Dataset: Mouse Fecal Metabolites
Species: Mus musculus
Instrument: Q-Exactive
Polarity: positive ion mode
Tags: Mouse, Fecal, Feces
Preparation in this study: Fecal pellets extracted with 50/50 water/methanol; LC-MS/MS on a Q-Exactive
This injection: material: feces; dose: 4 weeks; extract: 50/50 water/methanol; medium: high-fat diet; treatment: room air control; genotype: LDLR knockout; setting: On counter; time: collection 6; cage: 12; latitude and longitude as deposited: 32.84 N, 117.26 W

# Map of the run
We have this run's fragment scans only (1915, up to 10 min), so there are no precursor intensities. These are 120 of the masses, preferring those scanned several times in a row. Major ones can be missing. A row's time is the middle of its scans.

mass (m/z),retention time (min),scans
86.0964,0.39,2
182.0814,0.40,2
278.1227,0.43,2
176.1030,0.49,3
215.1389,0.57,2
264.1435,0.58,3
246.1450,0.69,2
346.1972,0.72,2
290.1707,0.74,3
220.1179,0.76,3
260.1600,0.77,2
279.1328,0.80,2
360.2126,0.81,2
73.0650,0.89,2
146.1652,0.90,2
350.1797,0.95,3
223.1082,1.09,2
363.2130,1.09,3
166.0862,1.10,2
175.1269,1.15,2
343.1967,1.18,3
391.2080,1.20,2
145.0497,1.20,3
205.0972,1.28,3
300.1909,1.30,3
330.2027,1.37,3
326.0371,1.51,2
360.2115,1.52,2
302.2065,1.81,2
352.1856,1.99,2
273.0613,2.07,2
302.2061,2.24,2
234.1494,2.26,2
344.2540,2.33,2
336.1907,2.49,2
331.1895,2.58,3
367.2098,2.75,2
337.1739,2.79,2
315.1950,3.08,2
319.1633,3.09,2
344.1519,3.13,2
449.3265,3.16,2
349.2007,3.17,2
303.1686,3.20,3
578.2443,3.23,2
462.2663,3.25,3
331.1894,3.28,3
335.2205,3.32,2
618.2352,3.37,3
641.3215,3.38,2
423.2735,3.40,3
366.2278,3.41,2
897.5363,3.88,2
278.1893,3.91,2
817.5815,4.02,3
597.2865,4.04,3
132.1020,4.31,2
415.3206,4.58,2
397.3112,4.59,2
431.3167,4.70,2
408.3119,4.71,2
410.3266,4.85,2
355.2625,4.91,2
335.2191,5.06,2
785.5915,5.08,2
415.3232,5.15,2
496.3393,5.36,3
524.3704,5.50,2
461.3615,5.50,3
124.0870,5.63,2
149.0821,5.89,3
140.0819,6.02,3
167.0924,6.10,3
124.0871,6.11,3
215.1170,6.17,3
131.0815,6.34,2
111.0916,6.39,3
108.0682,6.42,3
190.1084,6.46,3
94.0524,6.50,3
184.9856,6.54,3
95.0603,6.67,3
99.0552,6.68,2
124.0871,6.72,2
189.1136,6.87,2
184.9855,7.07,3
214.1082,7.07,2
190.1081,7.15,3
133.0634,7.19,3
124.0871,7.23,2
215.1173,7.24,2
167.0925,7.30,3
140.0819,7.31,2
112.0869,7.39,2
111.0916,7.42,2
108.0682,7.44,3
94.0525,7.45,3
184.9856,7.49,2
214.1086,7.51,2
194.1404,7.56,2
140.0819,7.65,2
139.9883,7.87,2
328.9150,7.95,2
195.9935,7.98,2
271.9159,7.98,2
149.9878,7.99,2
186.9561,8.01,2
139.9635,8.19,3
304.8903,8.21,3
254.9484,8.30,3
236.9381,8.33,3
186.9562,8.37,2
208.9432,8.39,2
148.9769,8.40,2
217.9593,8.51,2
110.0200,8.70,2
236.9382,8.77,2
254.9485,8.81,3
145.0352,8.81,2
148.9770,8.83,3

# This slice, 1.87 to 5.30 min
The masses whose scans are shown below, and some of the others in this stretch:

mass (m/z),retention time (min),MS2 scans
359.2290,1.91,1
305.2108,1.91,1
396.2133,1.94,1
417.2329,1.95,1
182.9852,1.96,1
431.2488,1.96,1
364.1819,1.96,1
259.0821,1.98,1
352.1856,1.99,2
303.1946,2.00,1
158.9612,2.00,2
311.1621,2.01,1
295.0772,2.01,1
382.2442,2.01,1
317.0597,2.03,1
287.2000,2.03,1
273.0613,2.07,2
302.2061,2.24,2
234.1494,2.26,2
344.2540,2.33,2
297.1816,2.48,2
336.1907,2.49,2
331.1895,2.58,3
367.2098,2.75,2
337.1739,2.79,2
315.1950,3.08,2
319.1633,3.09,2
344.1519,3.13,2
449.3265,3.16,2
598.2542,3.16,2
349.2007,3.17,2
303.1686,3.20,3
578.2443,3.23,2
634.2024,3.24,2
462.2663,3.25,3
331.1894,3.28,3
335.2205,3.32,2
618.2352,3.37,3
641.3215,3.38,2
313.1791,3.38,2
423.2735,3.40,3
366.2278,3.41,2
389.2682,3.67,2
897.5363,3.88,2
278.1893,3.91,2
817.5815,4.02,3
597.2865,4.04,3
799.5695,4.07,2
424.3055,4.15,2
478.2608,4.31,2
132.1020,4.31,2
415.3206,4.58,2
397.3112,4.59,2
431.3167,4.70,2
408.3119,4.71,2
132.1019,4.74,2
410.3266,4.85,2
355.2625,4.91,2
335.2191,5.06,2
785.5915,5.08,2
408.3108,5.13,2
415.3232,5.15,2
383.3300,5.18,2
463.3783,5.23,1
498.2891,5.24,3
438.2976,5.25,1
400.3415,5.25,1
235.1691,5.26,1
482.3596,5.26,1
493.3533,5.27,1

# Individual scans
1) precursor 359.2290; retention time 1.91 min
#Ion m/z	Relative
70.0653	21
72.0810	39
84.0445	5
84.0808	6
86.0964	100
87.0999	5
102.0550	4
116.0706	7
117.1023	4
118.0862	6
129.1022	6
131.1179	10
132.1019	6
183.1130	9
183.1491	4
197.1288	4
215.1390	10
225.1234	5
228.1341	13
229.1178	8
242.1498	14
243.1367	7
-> [M+H]+ of C16H30N4O5; a weak lead is Ile-Gln-Val, CCC(C)C(N)C(=O)NC(CCC(N)=O)C(=O)NC(C(=O)O)C(C)C or something close to it. Likely class: Carboxylic acids and derivatives.
Ranked candidates for C16H30N4O5 [M+H]+: Ile-Gln-Val, CCC(C)C(N)C(=O)NC(CCC(N)=O)C(=O)NC(C(=O)O)C(C)C (38%); Leu-Gln-Val, CC(C)CC(N)C(=O)NC(CCC(N)=O)C(=O)NC(C(=O)O)C(C)C (11%); other (51%)
Peak formulas, by exact mass: 70.0653: C4H8N+; 72.0810: C4H10N+; 84.0445: C4H6NO+; 84.0808: C5H10N+; 86.0964: C5H12N+; 116.0706: C5H10NO2+; 118.0862: C5H12NO2+; 129.1022: C6H13N2O+; 131.1179: C6H15N2O+; 132.1019: C6H14NO2+; 183.1130: C9H15N2O2+; 215.1390: C10H19N2O3+; 225.1234: C11H17N2O3+; 228.1341: C10H18N3O3+; 229.1178: C10H17N2O4+; 242.1498: C11H20N3O3+

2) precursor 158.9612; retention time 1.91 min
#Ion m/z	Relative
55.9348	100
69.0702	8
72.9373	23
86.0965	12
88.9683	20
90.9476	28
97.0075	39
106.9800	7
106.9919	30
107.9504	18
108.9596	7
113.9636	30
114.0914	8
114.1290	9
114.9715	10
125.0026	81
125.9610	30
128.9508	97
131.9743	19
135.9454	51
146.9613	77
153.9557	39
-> Likely inorganic or metal-containing ion.

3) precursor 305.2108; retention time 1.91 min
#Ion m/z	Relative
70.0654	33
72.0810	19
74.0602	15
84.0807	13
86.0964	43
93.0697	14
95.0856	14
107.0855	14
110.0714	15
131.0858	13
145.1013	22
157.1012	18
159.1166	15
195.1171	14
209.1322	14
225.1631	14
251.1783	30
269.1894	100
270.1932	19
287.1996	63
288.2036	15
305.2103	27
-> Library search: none. No formula scored well. Neutral losses: H2O to 287.1996, 2 H2O to 269.1894, 3 H2O to 251.1783. By mass alone: 159.1166 C12H15+, 157.1012 C12H13+, 145.1013 C11H13+, 131.0858 C10H11+, 107.0855 C8H11+, 95.0856 C7H11+, 93.0697 C7H9+, 86.0964 C5H12N+, 84.0807 C5H10N+, 74.0602 C3H8NO+, 72.0810 C4H10N+, 70.0654 C4H8N+.

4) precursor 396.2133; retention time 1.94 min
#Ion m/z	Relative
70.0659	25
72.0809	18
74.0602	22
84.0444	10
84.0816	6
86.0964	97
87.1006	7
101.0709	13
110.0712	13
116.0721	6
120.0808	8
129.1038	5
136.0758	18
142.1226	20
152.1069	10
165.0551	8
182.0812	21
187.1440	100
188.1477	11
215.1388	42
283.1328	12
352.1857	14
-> Likely formula C19H29N3O6 ([M+H]+, ion C19H30N3O6+). Likely class: Polypeptides.
Ranked candidates for C19H29N3O6 [M+H]+: Thr-Leu-Tyr, CC(C)CC(NC(=O)C(N)C(C)O)C(=O)NC(Cc1ccc(O)cc1)C(=O)O (27%); Thr-Ile-Tyr, CCC(C)C(NC(=O)C(N)C(C)O)C(=O)NC(Cc1ccc(O)cc1)C(=O)O (11%); other (62%)
Peak formulas, by exact mass: 70.0659: C4H8N+; 72.0809: C4H10N+; 74.0602: C3H8NO+; 84.0444: C4H6NO+; 84.0816: C5H10N+; 86.0964: C5H12N+; 101.0709: C4H9N2O+; 110.0712: C5H8N3+; 120.0808: C8H10N+; 136.0758: C8H10NO+; 142.1226: C8H16NO+; 152.1069: C9H14NO+; 165.0551: C9H9O3+; 182.0812: C9H12NO3+; 187.1440: C9H19N2O2+; 215.1388: C10H19N2O3+; 283.1328: C18H19O3+; 352.1857: C17H26N3O5+ loss of C2H4O

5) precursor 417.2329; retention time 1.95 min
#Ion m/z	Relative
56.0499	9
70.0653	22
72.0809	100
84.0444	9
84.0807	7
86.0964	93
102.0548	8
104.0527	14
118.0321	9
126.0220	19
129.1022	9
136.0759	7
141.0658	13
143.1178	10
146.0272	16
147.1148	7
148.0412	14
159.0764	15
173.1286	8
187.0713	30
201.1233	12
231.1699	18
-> Likely formula C18H32N4O7 ([M+H]+, ion C18H33N4O7+). A better scan would help confirm this.
Peak formulas, by exact mass: 56.0499: C3H6N+; 70.0653: C4H8N+; 72.0809: C4H10N+; 84.0444: C4H6NO+; 84.0807: C5H10N+; 86.0964: C5H12N+; 102.0548: C4H8NO2+; 129.1022: C6H13N2O+; 136.0759: C8H10NO+; 141.0658: C6H9N2O2+; 143.1178: C7H15N2O+; 159.0764: C6H11N2O3+; 173.1286: C8H17N2O2+; 187.0713: C7H11N2O4+; 201.1233: C9H17N2O3+; 231.1699: C11H23N2O3+

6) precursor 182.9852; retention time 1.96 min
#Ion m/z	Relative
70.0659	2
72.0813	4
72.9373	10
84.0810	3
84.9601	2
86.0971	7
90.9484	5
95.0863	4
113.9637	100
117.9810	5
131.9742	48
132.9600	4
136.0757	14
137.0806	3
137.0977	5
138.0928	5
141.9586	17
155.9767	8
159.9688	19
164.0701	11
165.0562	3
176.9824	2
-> Likely inorganic or metal-containing ion.

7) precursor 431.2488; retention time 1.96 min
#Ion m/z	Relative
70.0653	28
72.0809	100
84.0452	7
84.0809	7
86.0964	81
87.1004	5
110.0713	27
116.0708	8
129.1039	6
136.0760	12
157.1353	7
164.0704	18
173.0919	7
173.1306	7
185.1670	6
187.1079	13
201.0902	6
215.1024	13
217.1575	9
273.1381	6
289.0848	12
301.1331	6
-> [M+H]+ of C19H34N4O7; a weak lead is CCC(C)C(N)C(=O)NC(C)C(=O)NC(C(=O)NC(CCC(=O)O)C(=O)O)C(C)C or something close to it.
Peak formulas, by exact mass: 70.0653: C4H8N+; 72.0809: C4H10N+; 84.0452: C4H6NO+; 84.0809: C5H10N+; 86.0964: C5H12N+; 110.0713: C5H8N3+; 116.0708: C5H10NO2+; 136.0760: C8H10NO+; 164.0704: C9H10NO2+; 173.0919: C7H13N2O3+; 187.1079: C8H15N2O3+; 201.0902: C13H13O2+; 215.1024: C9H15N2O4+; 217.1575: C15H21O+

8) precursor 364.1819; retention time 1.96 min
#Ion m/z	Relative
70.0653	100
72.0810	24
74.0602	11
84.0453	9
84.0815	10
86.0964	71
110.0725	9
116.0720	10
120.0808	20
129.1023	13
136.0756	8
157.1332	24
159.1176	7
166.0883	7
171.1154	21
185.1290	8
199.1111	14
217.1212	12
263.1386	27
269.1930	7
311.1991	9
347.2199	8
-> Tentative composition C16H27N3NaO5+. Another ion of the same compound would help confirm this.
Peak formulas, by exact mass: 70.0653: C4H8N+; 72.0810: C4H10N+; 74.0602: C3H8NO+; 84.0453: C4H6NO+; 84.0815: C5H10N+; 86.0964: C5H12N+; 120.0808: C8H10N+; 129.1023: C6H13N2O+; 136.0756: C8H10NO+; 157.1332: C8H17N2O+; 159.1176: C12H15+; 199.1111: C14H15O+; 263.1386: C14H19N2O3+

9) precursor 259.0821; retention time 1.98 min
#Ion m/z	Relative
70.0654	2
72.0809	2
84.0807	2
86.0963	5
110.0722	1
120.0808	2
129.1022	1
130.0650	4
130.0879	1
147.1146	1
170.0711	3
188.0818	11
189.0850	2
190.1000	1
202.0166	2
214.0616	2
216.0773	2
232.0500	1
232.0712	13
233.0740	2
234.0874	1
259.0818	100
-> Likely formula C12H10N4O3 ([M+H]+, ion C12H11N4O3+). Likely class: Pteridines and derivatives.
Ranked candidates for C12H10N4O3 [M+H]+: 11-hydroxylumichrome, Cc1cc2nc3[nH]c(=O)[nH]c(=O)c3nc2cc1CO (17%); 8-methoxy-7-methyl-1H-benzo[g]pteridine-2,4-dione, COc1cc2nc3[nH]c(=O)[nH]c(=O)c3nc2cc1C (4%); 8-(hydroxymethyl)-7-methyl-1H-benzo[g]pteridine-2,4-dione, Cc1cc2nc3c(=O)[nH]c(=O)nc-3[nH]c2cc1CO (in silico) (3%); other (76%)
Peak formulas, by exact mass: 130.0650: C9H8N+; 170.0711: C10H8N3+ loss of C2H3NO3; 188.0818: C10H10N3O+ loss of C2HNO2; 214.0616: C11H8N3O2+ loss of CH3NO; 216.0773: C11H10N3O2+ loss of HNCO; 232.0712: C11H10N3O3+ loss of HCN; 259.0818: precursor

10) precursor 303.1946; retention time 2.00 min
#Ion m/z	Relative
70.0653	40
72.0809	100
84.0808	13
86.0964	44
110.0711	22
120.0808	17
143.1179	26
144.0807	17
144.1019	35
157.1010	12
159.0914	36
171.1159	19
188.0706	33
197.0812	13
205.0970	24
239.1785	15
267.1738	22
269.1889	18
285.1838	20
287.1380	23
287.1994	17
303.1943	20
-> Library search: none. No formula scored well. Neutral losses: H2O to 285.1838, 2 H2O to 267.1738, CH2O2 + H2O to 239.1785. By mass alone: 157.1010 C12H13+, 86.0964 C5H12N+, 84.0808 C5H10N+, 72.0809 C4H10N+, 70.0653 C4H8N+.

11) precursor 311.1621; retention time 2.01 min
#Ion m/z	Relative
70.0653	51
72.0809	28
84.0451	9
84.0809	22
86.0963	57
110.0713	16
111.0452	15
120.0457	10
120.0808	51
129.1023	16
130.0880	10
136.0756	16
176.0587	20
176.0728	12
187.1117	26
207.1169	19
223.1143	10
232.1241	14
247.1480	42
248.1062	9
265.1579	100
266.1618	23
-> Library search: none. No formula scored well. Neutral losses: CH2O2 to 265.1579, CH2O2 + H2O to 247.1480. By mass alone: 120.0808 C8H10N+, 111.0452 C6H7O2+, 86.0963 C5H12N+, 84.0809 C5H10N+, 84.0451 C4H6NO+, 72.0809 C4H10N+, 70.0653 C4H8N+.

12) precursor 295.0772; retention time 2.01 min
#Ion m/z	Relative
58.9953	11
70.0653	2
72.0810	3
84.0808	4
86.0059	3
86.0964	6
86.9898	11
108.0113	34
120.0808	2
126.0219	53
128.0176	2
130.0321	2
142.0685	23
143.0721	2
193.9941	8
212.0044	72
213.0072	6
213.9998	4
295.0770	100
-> Likely formula C10H18N2O4S2 ([M+H]+, ion C10H19N2O4S2+). Likely class: Carboxylic acids and derivatives.
Ranked candidates for C10H18N2O4S2 [M+H]+: CCC(C)C1=NC(C(=O)NCCS(=O)(=O)O)CS1 (48%); other (52%)
Peak formulas, by exact mass: 58.9953: C2H3S+; 72.0810: C4H10N+; 84.0808: C5H10N+; 86.0059: C3H4NS+; 86.0964: C5H12N+; 86.9898: C3H3OS+; 108.0113: C2H6NO2S+; 126.0219: C2H8NO3S+; 142.0685: C7H12NS+; 193.9941: C5H8NO3S2+; 212.0044: C5H10NO4S2+ loss of C5H9N; 213.9998: C8H8NO2S2+; 295.0770: precursor

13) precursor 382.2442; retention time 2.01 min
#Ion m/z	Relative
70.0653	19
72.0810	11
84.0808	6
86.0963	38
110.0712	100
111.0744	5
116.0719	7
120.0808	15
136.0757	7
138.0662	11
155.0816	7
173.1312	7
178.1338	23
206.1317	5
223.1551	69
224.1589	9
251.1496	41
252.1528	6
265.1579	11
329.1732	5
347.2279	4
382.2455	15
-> [M+H]+ of C18H31N5O4; a weak lead is CCC(C)C(NC(=O)C(Cc1cnc[nH]1)NC(=O)C(N)CC(C)C)C(=O)O or something close to it. Likely class: Polypeptides.
Peak formulas, by exact mass: 70.0653: C4H8N+; 72.0810: C4H10N+; 84.0808: C5H10N+; 86.0963: C5H12N+; 110.0712: C5H8N3+; 120.0808: C8H10N+; 136.0757: C8H10NO+; 138.0662: C6H8N3O+; 155.0816: C7H11N2O2+; 173.1312: C13H17+; 178.1338: C10H16N3+; 223.1551: C11H19N4O+; 251.1496: C12H19N4O2+; 265.1579: C17H19N3+•; 382.2455: precursor

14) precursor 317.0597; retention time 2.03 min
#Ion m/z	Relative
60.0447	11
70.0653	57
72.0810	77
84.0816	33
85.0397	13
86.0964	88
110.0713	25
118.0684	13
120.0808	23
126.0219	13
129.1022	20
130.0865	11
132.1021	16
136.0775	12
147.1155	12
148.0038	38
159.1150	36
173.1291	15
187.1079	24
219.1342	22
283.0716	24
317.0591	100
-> Comes out with scan 12, and the two masses fit one molecule, C10H18N2O4S2, as [M+H]+ there and [M+Na]+ here. The ion is then C10H18N2NaO4S2+.
Peak formulas, by exact mass: 60.0447: C2H6NO+; 70.0653: C4H8N+; 72.0810: C4H10N+; 84.0816: C5H10N+; 85.0397: C3H5N2O+; 86.0964: C5H12N+; 118.0684: C5H12NS+; 120.0808: C8H10N+; 126.0219: C2H8NO3S+; 129.1022: C6H13N2O+; 130.0865: C6H12NO2+; 132.1021: C6H14NO2+; 173.1291: C8H17N2O2+; 187.1079: C8H15N2O3+; 283.0716: C10H16N2NaO4S+ loss of H2S; 317.0591: precursor

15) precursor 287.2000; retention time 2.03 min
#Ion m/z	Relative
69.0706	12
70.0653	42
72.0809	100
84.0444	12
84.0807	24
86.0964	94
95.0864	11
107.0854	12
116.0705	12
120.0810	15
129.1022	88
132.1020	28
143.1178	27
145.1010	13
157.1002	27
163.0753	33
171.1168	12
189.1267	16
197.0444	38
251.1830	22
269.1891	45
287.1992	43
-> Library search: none. No formula scored well. Neutral losses: H2O to 269.1891. By mass alone: 171.1168 C13H15+, 145.1010 C11H13+, 107.0854 C8H11+, 95.0864 C7H11+, 86.0964 C5H12N+, 84.0807 C5H10N+, 84.0444 C4H6NO+, 72.0809 C4H10N+, 70.0653 C4H8N+, 69.0706 C5H9+.

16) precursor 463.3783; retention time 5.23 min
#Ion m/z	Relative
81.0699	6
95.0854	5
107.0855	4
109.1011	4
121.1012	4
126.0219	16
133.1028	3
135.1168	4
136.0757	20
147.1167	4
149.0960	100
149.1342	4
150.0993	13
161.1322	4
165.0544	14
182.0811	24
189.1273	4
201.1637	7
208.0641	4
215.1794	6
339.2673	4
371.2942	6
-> Likely formula C29H50O4 ([M+H]+, ion C29H51O4+).
Peak formulas, by exact mass: 81.0699: C6H9+; 95.0854: C7H11+; 107.0855: C8H11+; 109.1011: C8H13+; 121.1012: C9H13+; 135.1168: C10H15+; 149.0960: C10H13O+; 165.0544: C9H9O3+; 189.1273: C13H17O+; 201.1637: C15H21+; 215.1794: C16H23+

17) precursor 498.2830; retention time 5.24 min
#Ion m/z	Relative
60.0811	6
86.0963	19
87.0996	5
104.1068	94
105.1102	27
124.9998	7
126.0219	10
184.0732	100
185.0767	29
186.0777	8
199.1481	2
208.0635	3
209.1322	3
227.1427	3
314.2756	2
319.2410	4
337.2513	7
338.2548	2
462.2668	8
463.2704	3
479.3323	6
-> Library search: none. No formula scored well. By mass alone: 104.1068 C5H14NO+, 86.0963 C5H12N+, 60.0811 C3H10N+.

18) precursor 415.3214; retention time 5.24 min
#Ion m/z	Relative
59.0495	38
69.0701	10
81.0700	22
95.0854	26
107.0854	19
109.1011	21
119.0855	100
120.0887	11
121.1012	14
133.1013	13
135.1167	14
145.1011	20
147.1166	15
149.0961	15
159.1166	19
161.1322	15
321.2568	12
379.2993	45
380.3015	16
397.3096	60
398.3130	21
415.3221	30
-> Tentative composition C27H43O3+.
Peak formulas, by exact mass: 59.0495: C3H7O+; 69.0701: C5H9+; 81.0700: C6H9+; 95.0854: C7H11+; 107.0854: C8H11+; 109.1011: C8H13+; 119.0855: C9H11+; 121.1012: C9H13+; 133.1013: C10H13+; 135.1167: C10H15+; 145.1011: C11H13+; 147.1166: C11H15+; 149.0961: C10H13O+; 159.1166: C12H15+; 161.1322: C12H17+; 321.2568: C24H33+; 379.2993: C27H39O+ loss of 2 H2O; 397.3096: C27H41O2+ loss of H2O; 415.3221: precursor

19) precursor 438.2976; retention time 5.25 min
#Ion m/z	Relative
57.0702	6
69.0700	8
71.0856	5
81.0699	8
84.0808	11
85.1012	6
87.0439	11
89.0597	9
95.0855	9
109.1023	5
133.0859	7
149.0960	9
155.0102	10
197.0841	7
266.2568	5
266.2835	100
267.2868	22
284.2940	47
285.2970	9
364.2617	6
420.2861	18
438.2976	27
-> [M+H]+ of C21H44NO6P. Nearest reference: LPE O-16:1; the fit is partial. Double-bond position and branching are not determined. (ether lysophosphatidylethanolamine).
Peak formulas, by exact mass: 81.0699: C6H9+; 84.0808: C5H10N+; 85.1012: C6H13+; 95.0855: C7H11+; 155.0102: C3H8O5P+; 266.2835: C18H36N+; 284.2940: C18H38NO+; 364.2617: C18H39NO4P+ loss of C3H6O2; 420.2861: C21H43NO5P+ loss of H2O; 438.2976: precursor

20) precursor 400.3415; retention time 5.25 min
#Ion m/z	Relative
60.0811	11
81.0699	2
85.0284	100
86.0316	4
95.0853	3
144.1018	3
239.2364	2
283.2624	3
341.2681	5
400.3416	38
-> The ion is C23H46NO4+. Likely class: Fatty Acyls.
Peak formulas, by exact mass: 60.0811: C3H10N+; 85.0284: C4H5O2+; 341.2681: C20H37O4+ loss of C3H9N; 400.3416: precursor

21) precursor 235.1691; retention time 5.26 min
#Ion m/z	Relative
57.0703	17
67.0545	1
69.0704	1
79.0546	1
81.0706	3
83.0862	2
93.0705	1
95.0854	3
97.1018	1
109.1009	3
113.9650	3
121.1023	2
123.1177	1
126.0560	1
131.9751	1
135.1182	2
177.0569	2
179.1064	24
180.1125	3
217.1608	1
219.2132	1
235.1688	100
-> The ion is C15H23O2+.
Peak formulas, by exact mass: 57.0703: C4H9+; 67.0545: C5H7+; 69.0704: C5H9+; 81.0706: C6H9+; 83.0862: C6H11+; 95.0854: C7H11+; 97.1018: C7H13+; 109.1009: C8H13+; 121.1023: C9H13+; 123.1177: C9H15+; 179.1064: C11H15O2+ loss of C4H8; 235.1688: precursor

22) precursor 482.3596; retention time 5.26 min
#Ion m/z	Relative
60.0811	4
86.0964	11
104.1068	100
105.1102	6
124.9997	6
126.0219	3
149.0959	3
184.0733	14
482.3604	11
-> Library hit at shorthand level: LPC O-16:0 | C24H52NO6P | [M+H]+. Class: ether lysophosphatidylcholine.
Peak formulas, by exact mass: 60.0811: C3H10N+; 86.0964: C5H12N+; 104.1068: C5H14NO+; 124.9997: C2H6O4P+; 184.0733: C5H15NO4P+; 482.3604: precursor

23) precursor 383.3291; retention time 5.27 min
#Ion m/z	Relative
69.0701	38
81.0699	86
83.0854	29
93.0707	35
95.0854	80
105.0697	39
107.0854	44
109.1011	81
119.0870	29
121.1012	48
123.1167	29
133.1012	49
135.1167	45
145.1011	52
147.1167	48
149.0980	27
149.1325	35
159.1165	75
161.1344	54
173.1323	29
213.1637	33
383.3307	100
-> The ion is C27H43O+. Likely class: Steroids and steroid derivatives.
Ranked candidates: CC(CCCC(C)C1CCC2C3CC=C4CC(O)CCC4(C)C3CCC12C)COO as [M+H-2H2O]+ (8%); CC(C)CCCC(C)(OO)C1CCC2C3CC=C4CC(O)CCC4(C)C3CCC21C as [M+H-2H2O]+ (4%); cholest-5-ene-3beta,7alpha,26-triol, CC(CO)CCCC(C)C1CCC2C3C(O)C=C4CC(O)CCC4(C)C3CCC12C as [M+H-2H2O]+ (4%); 24-oxocholesterol (LMST01010133), CC(C)C(=O)CCC(C)C1CCC2C3CC=C4CC(O)CCC4(C)C3CCC12C as [M+H-H2O]+ (4%); CC(C)CCC(OO)C(C)C1CCC2C3CC=C4CC(O)CCC4(C)C3CCC12C as [M+H-2H2O]+ (3%); other (77%)
Peak formulas, by exact mass: 69.0701: C5H9+; 81.0699: C6H9+; 83.0854: C6H11+; 93.0707: C7H9+; 95.0854: C7H11+; 105.0697: C8H9+; 107.0854: C8H11+; 109.1011: C8H13+; 121.1012: C9H13+; 123.1167: C9H15+; 133.1012: C10H13+; 135.1167: C10H15+; 145.1011: C11H13+; 147.1167: C11H15+; 149.1325: C11H17+; 159.1165: C12H15+; 173.1323: C13H17+; 213.1637: C16H21+; 383.3307: precursor

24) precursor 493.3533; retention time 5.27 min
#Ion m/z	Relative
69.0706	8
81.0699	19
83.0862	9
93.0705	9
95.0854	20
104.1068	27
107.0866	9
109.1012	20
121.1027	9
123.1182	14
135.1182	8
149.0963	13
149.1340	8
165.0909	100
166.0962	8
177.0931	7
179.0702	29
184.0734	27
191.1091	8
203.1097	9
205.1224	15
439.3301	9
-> Tentative composition C29H49O6+. Another ion of the same compound would help confirm this.
Peak formulas, by exact mass: 69.0706: C5H9+; 81.0699: C6H9+; 83.0862: C6H11+; 93.0705: C7H9+; 95.0854: C7H11+; 107.0866: C8H11+; 109.1012: C8H13+; 149.0963: C10H13O+; 165.0909: C10H13O2+; 179.0702: C10H11O3+; 205.1224: C13H17O2+

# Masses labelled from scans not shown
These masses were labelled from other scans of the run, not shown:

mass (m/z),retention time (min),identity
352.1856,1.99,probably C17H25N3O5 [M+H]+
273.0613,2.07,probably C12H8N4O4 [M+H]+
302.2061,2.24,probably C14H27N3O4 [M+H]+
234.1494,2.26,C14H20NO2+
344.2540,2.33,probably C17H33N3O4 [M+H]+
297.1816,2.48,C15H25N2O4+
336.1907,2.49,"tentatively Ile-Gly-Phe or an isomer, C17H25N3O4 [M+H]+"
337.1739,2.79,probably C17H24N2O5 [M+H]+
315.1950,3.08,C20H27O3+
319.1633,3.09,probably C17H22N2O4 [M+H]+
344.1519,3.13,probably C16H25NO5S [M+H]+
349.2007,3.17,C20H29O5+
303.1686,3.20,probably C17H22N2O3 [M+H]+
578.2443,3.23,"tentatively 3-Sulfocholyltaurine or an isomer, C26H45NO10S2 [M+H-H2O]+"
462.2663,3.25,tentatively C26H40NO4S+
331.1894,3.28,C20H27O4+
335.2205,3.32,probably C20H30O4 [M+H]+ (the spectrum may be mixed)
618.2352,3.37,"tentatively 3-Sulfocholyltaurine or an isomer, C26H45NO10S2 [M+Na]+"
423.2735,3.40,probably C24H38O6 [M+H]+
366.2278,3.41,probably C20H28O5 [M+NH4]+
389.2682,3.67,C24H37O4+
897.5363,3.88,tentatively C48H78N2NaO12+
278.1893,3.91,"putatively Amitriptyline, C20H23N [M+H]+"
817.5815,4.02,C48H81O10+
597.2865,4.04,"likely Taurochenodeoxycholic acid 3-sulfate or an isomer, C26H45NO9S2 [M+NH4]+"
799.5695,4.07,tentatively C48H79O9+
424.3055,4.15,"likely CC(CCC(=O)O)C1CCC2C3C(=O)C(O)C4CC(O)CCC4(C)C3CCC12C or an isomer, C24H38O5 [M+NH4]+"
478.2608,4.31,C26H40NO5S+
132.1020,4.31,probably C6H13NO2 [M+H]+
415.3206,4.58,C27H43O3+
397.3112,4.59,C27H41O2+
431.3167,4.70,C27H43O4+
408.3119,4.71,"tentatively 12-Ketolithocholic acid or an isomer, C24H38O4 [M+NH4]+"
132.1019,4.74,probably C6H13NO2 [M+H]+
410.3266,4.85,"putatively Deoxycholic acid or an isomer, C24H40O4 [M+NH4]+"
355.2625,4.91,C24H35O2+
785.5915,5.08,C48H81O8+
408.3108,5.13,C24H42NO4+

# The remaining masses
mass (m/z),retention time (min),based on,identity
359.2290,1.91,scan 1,"tentatively Ile-Gln-Val or an isomer, C16H30N4O5 [M+H]+"
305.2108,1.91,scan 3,unknown
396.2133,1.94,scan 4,probably C19H29N3O6 [M+H]+
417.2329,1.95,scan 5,probably C18H32N4O7 [M+H]+
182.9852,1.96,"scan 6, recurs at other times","probably an inorganic or metal-containing ion (perhaps background, or a peak's tail)"
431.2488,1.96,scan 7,"tentatively CCC(C)C(N)C(=O)NC(C)C(=O)NC(C(=O)NC(CCC(=O)O)C(=O)O)C(C)C or an isomer, C19H34N4O7 [M+H]+"
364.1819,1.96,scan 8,tentatively C16H27N3NaO5+
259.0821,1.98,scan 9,probably C12H10N4O3 [M+H]+
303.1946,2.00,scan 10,unknown
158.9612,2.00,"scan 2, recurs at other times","probably an inorganic or metal-containing ion (perhaps background, or a peak's tail)"
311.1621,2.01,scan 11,unknown
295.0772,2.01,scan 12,probably C10H18N2O4S2 [M+H]+
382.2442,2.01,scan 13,"tentatively CCC(C)C(NC(=O)C(Cc1cnc[nH]1)NC(=O)C(N)CC(C)C)C(=O)O or an isomer, C18H31N5O4 [M+H]+"
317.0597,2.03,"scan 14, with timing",probably [M+Na]+ of the molecule that gives 295.0772 (C10H18N2O4S2)
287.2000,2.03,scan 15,unknown
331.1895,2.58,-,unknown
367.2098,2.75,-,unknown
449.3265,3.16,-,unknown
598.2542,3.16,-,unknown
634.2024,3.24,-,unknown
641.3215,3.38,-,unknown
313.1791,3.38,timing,probably [M+H-2H2O]+ of the molecule that gives 366.2278 (C20H28O5)
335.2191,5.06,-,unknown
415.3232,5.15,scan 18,tentatively C27H43O3+
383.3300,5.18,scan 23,C27H43O+
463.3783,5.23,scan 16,probably C29H50O4 [M+H]+
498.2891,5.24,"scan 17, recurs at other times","unknown (perhaps background, or a peak's tail)"
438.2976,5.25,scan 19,"tentatively LPE O-16:1 or an isomer, C21H44NO6P [M+H]+"
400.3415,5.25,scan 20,C23H46NO4+
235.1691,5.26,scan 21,C15H23O2+
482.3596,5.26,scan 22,"putatively LPC O-16:0, C24H52NO6P [M+H]+"
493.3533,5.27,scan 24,tentatively C29H49O6+

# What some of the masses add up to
- At 2.01 min, 2 masses probably come from one molecule, C10H18N2O4S2: 295.0772 [M+H]+ and 317.0597 [M+Na]+.
- At 3.41 min, 2 masses probably come from one molecule, C20H28O5: 366.2278 [M+NH4]+ and 313.1791 [M+H-2H2O]+.